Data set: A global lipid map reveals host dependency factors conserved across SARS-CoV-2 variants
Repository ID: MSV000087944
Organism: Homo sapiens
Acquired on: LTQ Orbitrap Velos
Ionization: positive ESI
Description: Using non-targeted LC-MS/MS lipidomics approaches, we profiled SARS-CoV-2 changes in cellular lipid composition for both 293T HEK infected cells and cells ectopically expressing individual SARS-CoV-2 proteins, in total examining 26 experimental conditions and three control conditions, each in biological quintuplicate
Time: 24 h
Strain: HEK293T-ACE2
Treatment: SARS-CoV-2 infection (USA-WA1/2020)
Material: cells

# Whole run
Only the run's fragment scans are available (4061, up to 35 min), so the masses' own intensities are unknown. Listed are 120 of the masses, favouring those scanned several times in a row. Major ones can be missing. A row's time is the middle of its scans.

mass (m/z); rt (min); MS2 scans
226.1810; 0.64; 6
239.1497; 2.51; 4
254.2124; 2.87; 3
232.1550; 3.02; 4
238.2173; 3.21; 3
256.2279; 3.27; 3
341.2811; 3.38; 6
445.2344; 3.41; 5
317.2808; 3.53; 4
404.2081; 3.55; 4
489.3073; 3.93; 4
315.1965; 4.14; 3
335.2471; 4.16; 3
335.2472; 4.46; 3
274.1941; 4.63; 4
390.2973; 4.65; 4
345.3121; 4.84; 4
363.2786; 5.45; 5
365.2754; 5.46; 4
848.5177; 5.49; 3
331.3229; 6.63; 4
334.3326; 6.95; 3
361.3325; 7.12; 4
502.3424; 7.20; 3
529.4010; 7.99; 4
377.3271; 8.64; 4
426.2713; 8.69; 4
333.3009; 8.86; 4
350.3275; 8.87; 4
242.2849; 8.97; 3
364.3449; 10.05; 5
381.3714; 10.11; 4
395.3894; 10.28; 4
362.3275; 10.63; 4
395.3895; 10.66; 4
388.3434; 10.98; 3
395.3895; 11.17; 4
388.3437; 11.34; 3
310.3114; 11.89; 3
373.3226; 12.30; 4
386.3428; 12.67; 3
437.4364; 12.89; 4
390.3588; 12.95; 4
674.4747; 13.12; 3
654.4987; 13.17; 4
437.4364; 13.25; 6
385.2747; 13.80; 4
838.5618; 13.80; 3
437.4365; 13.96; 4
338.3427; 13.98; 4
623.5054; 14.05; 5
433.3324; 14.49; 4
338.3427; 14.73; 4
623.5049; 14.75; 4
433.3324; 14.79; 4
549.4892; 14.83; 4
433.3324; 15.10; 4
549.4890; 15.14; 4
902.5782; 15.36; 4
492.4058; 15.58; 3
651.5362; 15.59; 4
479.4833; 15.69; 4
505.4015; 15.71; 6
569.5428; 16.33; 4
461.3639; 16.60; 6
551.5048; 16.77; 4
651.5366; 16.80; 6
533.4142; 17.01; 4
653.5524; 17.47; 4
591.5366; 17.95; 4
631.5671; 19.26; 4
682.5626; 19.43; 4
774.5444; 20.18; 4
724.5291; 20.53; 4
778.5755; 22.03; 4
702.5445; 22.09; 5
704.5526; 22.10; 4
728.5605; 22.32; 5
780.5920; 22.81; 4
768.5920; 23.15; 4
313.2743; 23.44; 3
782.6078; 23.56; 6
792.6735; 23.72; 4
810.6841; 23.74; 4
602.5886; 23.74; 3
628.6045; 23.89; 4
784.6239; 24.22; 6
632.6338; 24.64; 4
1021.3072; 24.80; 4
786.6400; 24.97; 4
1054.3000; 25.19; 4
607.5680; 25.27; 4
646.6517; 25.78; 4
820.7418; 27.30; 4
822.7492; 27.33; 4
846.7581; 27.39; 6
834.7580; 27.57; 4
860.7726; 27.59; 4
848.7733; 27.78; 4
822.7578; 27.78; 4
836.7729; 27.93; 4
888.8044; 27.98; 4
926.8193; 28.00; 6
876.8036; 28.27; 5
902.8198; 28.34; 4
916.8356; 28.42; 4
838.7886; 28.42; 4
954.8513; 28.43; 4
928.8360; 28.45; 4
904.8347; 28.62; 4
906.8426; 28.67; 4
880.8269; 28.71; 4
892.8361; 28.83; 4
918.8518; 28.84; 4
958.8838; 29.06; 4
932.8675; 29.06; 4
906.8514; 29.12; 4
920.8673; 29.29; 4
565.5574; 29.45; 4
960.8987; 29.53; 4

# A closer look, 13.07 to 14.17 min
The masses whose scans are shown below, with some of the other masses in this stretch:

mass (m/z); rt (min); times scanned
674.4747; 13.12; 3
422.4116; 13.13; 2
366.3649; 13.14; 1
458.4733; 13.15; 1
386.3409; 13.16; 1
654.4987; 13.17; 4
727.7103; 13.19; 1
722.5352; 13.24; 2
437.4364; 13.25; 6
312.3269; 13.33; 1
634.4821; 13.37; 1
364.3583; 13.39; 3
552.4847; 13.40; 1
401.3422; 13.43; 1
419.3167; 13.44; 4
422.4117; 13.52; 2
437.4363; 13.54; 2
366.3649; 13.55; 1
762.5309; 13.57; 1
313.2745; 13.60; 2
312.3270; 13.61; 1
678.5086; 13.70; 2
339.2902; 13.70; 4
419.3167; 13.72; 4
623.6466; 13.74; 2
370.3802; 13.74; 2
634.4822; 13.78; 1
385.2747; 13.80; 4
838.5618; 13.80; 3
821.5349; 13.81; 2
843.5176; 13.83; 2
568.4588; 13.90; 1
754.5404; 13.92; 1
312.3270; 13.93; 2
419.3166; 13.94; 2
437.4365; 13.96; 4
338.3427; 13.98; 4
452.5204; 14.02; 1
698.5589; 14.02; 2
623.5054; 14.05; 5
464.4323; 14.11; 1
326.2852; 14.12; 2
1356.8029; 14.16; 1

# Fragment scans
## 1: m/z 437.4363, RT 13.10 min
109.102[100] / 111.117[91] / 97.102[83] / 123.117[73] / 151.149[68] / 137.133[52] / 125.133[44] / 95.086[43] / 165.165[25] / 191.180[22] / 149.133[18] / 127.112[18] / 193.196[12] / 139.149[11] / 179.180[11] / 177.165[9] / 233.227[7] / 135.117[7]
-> The ion is C29H57O2+.
Peak formulas, by exact mass: 95.086 C7H11+; 97.102 C7H13+; 109.102 C8H13+; 111.117 C8H15+; 123.117 C9H15+; 125.133 C9H17+; 127.112 C8H15O+; 135.117 C10H15+; 137.133 C10H17+; 139.149 C10H19+; 149.133 C11H17+; 151.149 C11H19+; 165.165 C12H21+; 177.165 C13H21+; 179.180 C13H23+; 191.180 C14H23+; 193.196 C14H25+; 233.227 C17H29+

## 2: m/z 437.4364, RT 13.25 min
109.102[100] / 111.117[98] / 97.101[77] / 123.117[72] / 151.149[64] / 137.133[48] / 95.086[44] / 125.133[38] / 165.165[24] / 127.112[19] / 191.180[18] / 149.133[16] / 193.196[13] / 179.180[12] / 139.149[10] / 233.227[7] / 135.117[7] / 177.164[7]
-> The ion is C29H57O2+.
Peak formulas, by exact mass: 95.086 C7H11+; 97.101 C7H13+; 109.102 C8H13+; 111.117 C8H15+; 123.117 C9H15+; 125.133 C9H17+; 127.112 C8H15O+; 135.117 C10H15+; 137.133 C10H17+; 139.149 C10H19+; 149.133 C11H17+; 151.149 C11H19+; 165.165 C12H21+; 177.164 C13H21+; 179.180 C13H23+; 191.180 C14H23+; 193.196 C14H25+; 233.227 C17H29+

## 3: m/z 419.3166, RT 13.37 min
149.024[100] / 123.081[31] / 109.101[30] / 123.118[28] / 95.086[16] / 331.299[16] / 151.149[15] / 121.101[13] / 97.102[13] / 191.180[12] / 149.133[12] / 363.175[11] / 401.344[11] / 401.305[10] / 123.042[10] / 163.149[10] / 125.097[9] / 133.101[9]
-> The ion is C26H43O4+.
Peak formulas, by exact mass: 95.086 C7H11+; 97.102 C7H13+; 109.101 C8H13+; 121.101 C9H13+; 123.081 C8H11O+; 123.118 C9H15+; 125.097 C8H13O+; 133.101 C10H13+; 149.024 C8H5O3+; 149.133 C11H17+; 151.149 C11H19+; 163.149 C12H19+; 191.180 C14H23+; 401.305 C26H41O3+ (H2O lost)

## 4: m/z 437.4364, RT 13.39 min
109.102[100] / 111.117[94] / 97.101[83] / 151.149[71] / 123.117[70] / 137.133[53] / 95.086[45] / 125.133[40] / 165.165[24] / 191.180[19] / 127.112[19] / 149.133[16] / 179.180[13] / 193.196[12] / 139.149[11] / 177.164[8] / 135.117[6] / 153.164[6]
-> The ion is C29H57O2+.
Peak formulas, by exact mass: 95.086 C7H11+; 97.101 C7H13+; 109.102 C8H13+; 111.117 C8H15+; 123.117 C9H15+; 125.133 C9H17+; 127.112 C8H15O+; 135.117 C10H15+; 137.133 C10H17+; 139.149 C10H19+; 149.133 C11H17+; 151.149 C11H19+; 153.164 C11H21+; 165.165 C12H21+; 177.164 C13H21+; 179.180 C13H23+; 191.180 C14H23+; 193.196 C14H25+

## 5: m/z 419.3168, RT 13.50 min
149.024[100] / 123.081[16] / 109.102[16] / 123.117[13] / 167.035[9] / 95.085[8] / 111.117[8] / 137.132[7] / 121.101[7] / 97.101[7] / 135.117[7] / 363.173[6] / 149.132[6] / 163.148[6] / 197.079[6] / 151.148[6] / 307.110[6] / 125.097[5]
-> The ion is C26H43O4+. Likely class: Benzene and substituted derivatives.
Peak formulas, by exact mass: 95.085 C7H11+; 97.101 C7H13+; 109.102 C8H13+; 111.117 C8H15+; 121.101 C9H13+; 123.081 C8H11O+; 123.117 C9H15+; 125.097 C8H13O+; 135.117 C10H15+; 137.132 C10H17+; 149.024 C8H5O3+; 151.148 C11H19+; 163.148 C12H19+; 167.035 C8H7O4+

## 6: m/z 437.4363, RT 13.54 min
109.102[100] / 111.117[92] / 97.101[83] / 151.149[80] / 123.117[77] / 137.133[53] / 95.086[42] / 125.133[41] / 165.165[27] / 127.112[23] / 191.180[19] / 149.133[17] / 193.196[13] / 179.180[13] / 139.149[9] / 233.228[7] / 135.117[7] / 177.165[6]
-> The ion is C29H57O2+.
Peak formulas, by exact mass: 95.086 C7H11+; 97.101 C7H13+; 109.102 C8H13+; 111.117 C8H15+; 123.117 C9H15+; 125.133 C9H17+; 127.112 C8H15O+; 135.117 C10H15+; 137.133 C10H17+; 139.149 C10H19+; 149.133 C11H17+; 151.149 C11H19+; 165.165 C12H21+; 177.165 C13H21+; 179.180 C13H23+; 191.180 C14H23+; 193.196 C14H25+; 233.228 C17H29+

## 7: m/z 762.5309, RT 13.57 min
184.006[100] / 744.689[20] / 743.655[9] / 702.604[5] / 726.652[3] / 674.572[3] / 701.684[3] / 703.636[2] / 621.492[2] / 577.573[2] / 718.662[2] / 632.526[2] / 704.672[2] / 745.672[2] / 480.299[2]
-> Best ion formula, uncertain: C40H77NO10P+.

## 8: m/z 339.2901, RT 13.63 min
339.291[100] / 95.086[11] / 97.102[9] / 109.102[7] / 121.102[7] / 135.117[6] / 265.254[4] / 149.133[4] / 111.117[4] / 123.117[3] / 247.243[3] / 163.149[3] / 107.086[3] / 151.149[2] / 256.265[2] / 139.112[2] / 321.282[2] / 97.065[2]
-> The ion is C21H39O3+.
Peak formulas, by exact mass: 95.086 C7H11+; 97.065 C6H9O+; 97.102 C7H13+; 107.086 C8H11+; 109.102 C8H13+; 111.117 C8H15+; 121.102 C9H13+; 123.117 C9H15+; 135.117 C10H15+; 139.112 C9H15O+; 149.133 C11H17+; 151.149 C11H19+; 163.149 C12H19+; 247.243 C18H31+ (C3H8O3 lost); 265.254 C18H33O+ (C3H6O2 lost); 339.291 precursor

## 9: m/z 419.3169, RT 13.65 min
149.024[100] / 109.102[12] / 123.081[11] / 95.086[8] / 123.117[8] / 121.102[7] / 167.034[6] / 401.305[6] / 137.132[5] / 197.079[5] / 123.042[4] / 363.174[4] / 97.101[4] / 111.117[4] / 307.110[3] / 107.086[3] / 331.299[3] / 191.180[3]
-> The ion is C26H43O4+.
Peak formulas, by exact mass: 95.086 C7H11+; 109.102 C8H13+; 121.102 C9H13+; 123.081 C8H11O+; 123.117 C9H15+; 137.132 C10H17+; 149.024 C8H5O3+; 167.034 C8H7O4+; 401.305 C26H41O3+ (H2O lost)

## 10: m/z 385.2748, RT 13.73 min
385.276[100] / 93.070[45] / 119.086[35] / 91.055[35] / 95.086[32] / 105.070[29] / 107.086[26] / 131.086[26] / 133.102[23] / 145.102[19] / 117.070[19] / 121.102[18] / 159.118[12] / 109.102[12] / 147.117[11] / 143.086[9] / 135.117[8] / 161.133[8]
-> The ion is C25H37O3+.
Peak formulas, by exact mass: 91.055 C7H7+; 93.070 C7H9+; 95.086 C7H11+; 105.070 C8H9+; 107.086 C8H11+; 109.102 C8H13+; 117.070 C9H9+; 119.086 C9H11+; 121.102 C9H13+; 131.086 C10H11+; 133.102 C10H13+; 135.117 C10H15+; 143.086 C11H11+; 145.102 C11H13+; 147.117 C11H15+; 159.118 C12H15+; 161.133 C12H17+; 385.276 precursor

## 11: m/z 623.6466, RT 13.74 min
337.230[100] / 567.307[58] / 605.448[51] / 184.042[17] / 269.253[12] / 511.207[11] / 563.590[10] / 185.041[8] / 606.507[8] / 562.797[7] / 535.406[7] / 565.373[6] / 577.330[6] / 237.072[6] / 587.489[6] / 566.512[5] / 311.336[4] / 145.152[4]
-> Best ion formula, uncertain: C40H83N2O2+. Much of the strong signal is not assigned to this ion.

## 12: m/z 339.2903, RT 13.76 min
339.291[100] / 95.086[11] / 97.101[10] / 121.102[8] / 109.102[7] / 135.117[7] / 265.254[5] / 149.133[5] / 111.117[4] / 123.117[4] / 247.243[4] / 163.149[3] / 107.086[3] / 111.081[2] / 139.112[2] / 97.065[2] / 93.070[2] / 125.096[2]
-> The ion is C21H39O3+.
Peak formulas, by exact mass: 93.070 C7H9+; 95.086 C7H11+; 97.065 C6H9O+; 97.101 C7H13+; 107.086 C8H11+; 109.102 C8H13+; 111.081 C7H11O+; 111.117 C8H15+; 121.102 C9H13+; 123.117 C9H15+; 125.096 C8H13O+; 135.117 C10H15+; 139.112 C9H15O+; 149.133 C11H17+; 163.149 C12H19+; 247.243 C18H31+ (C3H8O3 lost); 265.254 C18H33O+ (C3H6O2 lost); 339.291 precursor

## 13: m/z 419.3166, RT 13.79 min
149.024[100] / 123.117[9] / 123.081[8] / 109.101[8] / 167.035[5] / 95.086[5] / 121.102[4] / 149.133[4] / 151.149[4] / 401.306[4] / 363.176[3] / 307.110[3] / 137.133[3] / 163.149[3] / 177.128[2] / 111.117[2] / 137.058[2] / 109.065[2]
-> The ion is C26H43O4+.
Peak formulas, by exact mass: 95.086 C7H11+; 109.101 C8H13+; 121.102 C9H13+; 123.081 C8H11O+; 123.117 C9H15+; 149.024 C8H5O3+; 167.035 C8H7O4+

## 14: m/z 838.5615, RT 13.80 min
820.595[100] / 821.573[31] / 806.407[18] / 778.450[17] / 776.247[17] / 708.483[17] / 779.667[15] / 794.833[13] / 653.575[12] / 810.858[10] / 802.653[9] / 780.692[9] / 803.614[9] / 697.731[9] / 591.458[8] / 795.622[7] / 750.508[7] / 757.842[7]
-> Best ion formula, uncertain: C46H81NO10P+. A better scan would help confirm this. Much of the strong signal is not assigned to this ion.

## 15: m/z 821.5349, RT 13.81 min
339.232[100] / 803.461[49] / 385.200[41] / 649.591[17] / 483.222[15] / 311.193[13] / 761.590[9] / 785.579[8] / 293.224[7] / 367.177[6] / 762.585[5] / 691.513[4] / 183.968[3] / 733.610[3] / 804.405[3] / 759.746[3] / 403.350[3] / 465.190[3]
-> Best ion formula, uncertain: C46H78O10P+.
Peak formulas, by exact mass: 293.224 C15H34O3P+; 367.177 C19H27O7+; 385.200 C16H34O8P+

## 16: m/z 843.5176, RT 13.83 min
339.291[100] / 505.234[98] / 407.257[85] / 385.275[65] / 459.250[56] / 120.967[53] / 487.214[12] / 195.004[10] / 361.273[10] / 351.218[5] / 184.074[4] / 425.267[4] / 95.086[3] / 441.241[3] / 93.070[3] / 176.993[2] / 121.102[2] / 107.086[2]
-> Best ion formula, uncertain: C46H77NaO10P+.
Peak formulas, by exact mass: 195.004 C3H9NaO6P+; 339.291 C21H39O3+; 351.218 C20H31O5+; 361.273 C21H38NaO3+; 385.275 C25H37O3+; 459.250 C21H41NaO7P+; 505.234 C25H39NaO7P+

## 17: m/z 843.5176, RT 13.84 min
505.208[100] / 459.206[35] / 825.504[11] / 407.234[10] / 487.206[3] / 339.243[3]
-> Best ion formula, uncertain: C46H77NaO10P+. A better scan would help confirm this.

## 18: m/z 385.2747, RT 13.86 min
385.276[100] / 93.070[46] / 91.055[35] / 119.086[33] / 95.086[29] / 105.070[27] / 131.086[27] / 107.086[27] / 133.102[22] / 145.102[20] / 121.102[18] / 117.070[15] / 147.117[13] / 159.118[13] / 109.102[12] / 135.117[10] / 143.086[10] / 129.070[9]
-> The ion is C25H37O3+.
Peak formulas, by exact mass: 91.055 C7H7+; 93.070 C7H9+; 95.086 C7H11+; 105.070 C8H9+; 107.086 C8H11+; 109.102 C8H13+; 117.070 C9H9+; 119.086 C9H11+; 121.102 C9H13+; 129.070 C10H9+; 131.086 C10H11+; 133.102 C10H13+; 135.117 C10H15+; 143.086 C11H11+; 145.102 C11H13+; 147.117 C11H15+; 159.118 C12H15+; 385.276 precursor

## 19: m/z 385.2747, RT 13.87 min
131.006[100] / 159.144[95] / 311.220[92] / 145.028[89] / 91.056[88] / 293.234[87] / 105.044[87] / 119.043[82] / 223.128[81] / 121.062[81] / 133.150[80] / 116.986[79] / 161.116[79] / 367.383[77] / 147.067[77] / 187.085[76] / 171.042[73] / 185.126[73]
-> The ion is C25H37O3+. A better scan would help confirm this. Much of the strong signal is not assigned to this ion.

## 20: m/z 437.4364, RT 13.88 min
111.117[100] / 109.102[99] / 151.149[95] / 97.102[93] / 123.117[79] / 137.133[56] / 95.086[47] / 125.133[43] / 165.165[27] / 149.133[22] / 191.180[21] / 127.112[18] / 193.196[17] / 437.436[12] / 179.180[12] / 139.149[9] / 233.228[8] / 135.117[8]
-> The ion is C29H57O2+.
Peak formulas, by exact mass: 95.086 C7H11+; 97.102 C7H13+; 109.102 C8H13+; 111.117 C8H15+; 123.117 C9H15+; 125.133 C9H17+; 127.112 C8H15O+; 135.117 C10H15+; 137.133 C10H17+; 139.149 C10H19+; 149.133 C11H17+; 151.149 C11H19+; 165.165 C12H21+; 179.180 C13H23+; 191.180 C14H23+; 193.196 C14H25+; 233.228 C17H29+; 437.436 precursor

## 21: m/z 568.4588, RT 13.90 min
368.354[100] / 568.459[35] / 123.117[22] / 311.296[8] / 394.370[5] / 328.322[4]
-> Best ion formula, uncertain: C33H62NO6+.
Peak formulas, by exact mass: 123.117 C9H15+; 311.296 C20H39O2+; 328.322 C20H42NO2+; 368.354 C23H46NO2+; 394.370 C25H48NO2+; 568.459 precursor

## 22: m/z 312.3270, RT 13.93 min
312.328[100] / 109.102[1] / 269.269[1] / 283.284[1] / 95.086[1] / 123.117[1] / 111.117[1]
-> The ion is C20H42NO+.
Peak formulas, by exact mass: 95.086 C7H11+; 109.102 C8H13+; 111.117 C8H15+; 123.117 C9H15+; 312.328 precursor

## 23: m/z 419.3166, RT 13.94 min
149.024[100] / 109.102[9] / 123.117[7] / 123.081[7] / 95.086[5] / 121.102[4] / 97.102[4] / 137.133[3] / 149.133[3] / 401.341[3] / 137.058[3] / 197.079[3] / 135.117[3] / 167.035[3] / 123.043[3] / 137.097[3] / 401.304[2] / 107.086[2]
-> The ion is C26H43O4+.
Peak formulas, by exact mass: 95.086 C7H11+; 97.102 C7H13+; 109.102 C8H13+; 121.102 C9H13+; 123.081 C8H11O+; 123.117 C9H15+; 149.024 C8H5O3+

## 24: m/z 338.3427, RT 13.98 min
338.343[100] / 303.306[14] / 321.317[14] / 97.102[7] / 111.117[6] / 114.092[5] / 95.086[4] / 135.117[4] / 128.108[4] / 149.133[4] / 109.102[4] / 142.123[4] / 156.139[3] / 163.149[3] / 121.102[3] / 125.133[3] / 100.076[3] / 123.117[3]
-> Lipid FA 22:1 amide (C22H43NO, [M+H]+), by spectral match.
Peak formulas, by exact mass: 95.086 C7H11+; 97.102 C7H13+; 100.076 C5H10NO+; 109.102 C8H13+; 111.117 C8H15+; 114.092 C6H12NO+; 121.102 C9H13+; 123.117 C9H15+; 125.133 C9H17+; 128.108 C7H14NO+; 135.117 C10H15+; 142.123 C8H16NO+; 149.133 C11H17+; 156.139 C9H18NO+; 163.149 C12H19+; 303.306 C22H39+ (H2O + NH3 lost); 321.317 C22H41O+ (NH3 lost); 338.343 precursor

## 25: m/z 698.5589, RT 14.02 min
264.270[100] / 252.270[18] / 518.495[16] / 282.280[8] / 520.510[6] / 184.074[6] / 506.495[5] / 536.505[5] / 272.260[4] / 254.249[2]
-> hexosylceramide; HexCer 18:1;O2/16:1; C40H75NO8; [M+H]+.
Peak formulas, by exact mass: 252.270 C17H34N+; 264.270 C18H34N+; 272.260 C16H34NO2+; 282.280 C18H36NO+; 506.495 C33H64NO2+; 518.495 C34H64NO2+; 520.510 C34H66NO2+; 536.505 C34H66NO3+

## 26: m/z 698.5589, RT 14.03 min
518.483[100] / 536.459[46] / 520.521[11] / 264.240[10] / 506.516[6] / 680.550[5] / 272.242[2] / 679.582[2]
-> The ion is C40H76NO8+. A better scan would help confirm this.

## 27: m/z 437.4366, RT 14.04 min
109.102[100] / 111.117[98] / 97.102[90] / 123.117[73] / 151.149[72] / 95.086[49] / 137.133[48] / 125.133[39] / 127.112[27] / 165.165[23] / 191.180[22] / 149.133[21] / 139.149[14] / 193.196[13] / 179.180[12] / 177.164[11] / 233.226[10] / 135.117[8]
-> The ion is C29H57O2+.
Peak formulas, by exact mass: 95.086 C7H11+; 97.102 C7H13+; 109.102 C8H13+; 111.117 C8H15+; 123.117 C9H15+; 125.133 C9H17+; 127.112 C8H15O+; 135.117 C10H15+; 137.133 C10H17+; 139.149 C10H19+; 149.133 C11H17+; 151.149 C11H19+; 165.165 C12H21+; 177.164 C13H21+; 179.180 C13H23+; 191.180 C14H23+; 193.196 C14H25+; 233.226 C17H29+

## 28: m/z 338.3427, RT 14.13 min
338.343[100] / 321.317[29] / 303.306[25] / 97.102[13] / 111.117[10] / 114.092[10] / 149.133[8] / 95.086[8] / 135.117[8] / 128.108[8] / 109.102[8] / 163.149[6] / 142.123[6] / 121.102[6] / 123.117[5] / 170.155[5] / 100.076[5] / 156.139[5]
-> C22H43NO, seen as [M+H]+: FA 22:1 amide.
Peak formulas, by exact mass: 97.102 C7H13+; 109.102 C8H13+; 111.117 C8H15+; 114.092 C6H12NO+; 121.102 C9H13+; 123.117 C9H15+; 128.108 C7H14NO+; 135.117 C10H15+; 142.123 C8H16NO+; 149.133 C11H17+; 156.139 C9H18NO+; 163.149 C12H19+; 170.155 C10H20NO+; 303.306 C22H39+ (H2O + NH3 lost); 321.317 C22H41O+ (NH3 lost); 338.343 precursor

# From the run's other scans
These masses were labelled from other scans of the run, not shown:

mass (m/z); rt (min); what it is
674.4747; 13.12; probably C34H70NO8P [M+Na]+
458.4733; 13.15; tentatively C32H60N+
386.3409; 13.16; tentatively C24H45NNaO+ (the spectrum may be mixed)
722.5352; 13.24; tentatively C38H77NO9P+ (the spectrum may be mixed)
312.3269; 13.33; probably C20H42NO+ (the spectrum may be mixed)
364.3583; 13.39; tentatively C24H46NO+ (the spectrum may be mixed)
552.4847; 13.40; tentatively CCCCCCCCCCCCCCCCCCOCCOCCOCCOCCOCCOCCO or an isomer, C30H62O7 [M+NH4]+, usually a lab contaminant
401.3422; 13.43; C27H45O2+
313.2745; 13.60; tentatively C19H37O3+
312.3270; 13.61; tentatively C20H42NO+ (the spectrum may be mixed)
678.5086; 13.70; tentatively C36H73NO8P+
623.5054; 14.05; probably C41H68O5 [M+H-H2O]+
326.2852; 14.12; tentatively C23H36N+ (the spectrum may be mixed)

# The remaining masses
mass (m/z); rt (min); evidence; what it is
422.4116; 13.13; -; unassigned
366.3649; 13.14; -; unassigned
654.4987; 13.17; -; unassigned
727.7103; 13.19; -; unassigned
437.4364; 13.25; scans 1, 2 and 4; C29H57O2+
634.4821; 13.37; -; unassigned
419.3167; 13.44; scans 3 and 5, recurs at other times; C26H43O4+ (perhaps background, or a peak's tail)
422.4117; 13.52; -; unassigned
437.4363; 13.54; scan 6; C29H57O2+
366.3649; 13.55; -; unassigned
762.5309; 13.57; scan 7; tentatively C40H77NO10P+
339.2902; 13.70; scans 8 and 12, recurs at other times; C21H39O3+ (perhaps background, or a peak's tail)
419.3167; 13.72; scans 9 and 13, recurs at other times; C26H43O4+ (perhaps background, or a peak's tail)
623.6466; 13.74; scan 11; tentatively C40H83N2O2+ (the spectrum may be mixed)
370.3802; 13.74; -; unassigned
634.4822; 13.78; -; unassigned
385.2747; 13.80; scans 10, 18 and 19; C25H37O3+
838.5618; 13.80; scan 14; tentatively C46H81NO10P+ (the spectrum may be mixed)
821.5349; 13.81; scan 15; tentatively C46H78O10P+
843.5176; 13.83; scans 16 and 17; tentatively C46H77NaO10P+
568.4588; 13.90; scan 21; tentatively C33H62NO6+
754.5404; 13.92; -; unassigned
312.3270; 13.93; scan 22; C20H42NO+
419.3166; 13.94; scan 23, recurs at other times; C26H43O4+ (perhaps background, or a peak's tail)
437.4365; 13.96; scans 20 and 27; C29H57O2+
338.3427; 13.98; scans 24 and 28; putatively FA 22:1 amide, C22H43NO [M+H]+, usually a lab contaminant
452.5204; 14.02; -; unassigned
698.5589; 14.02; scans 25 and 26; HexCer 18:1;O2/16:1, C40H75NO8 [M+H]+
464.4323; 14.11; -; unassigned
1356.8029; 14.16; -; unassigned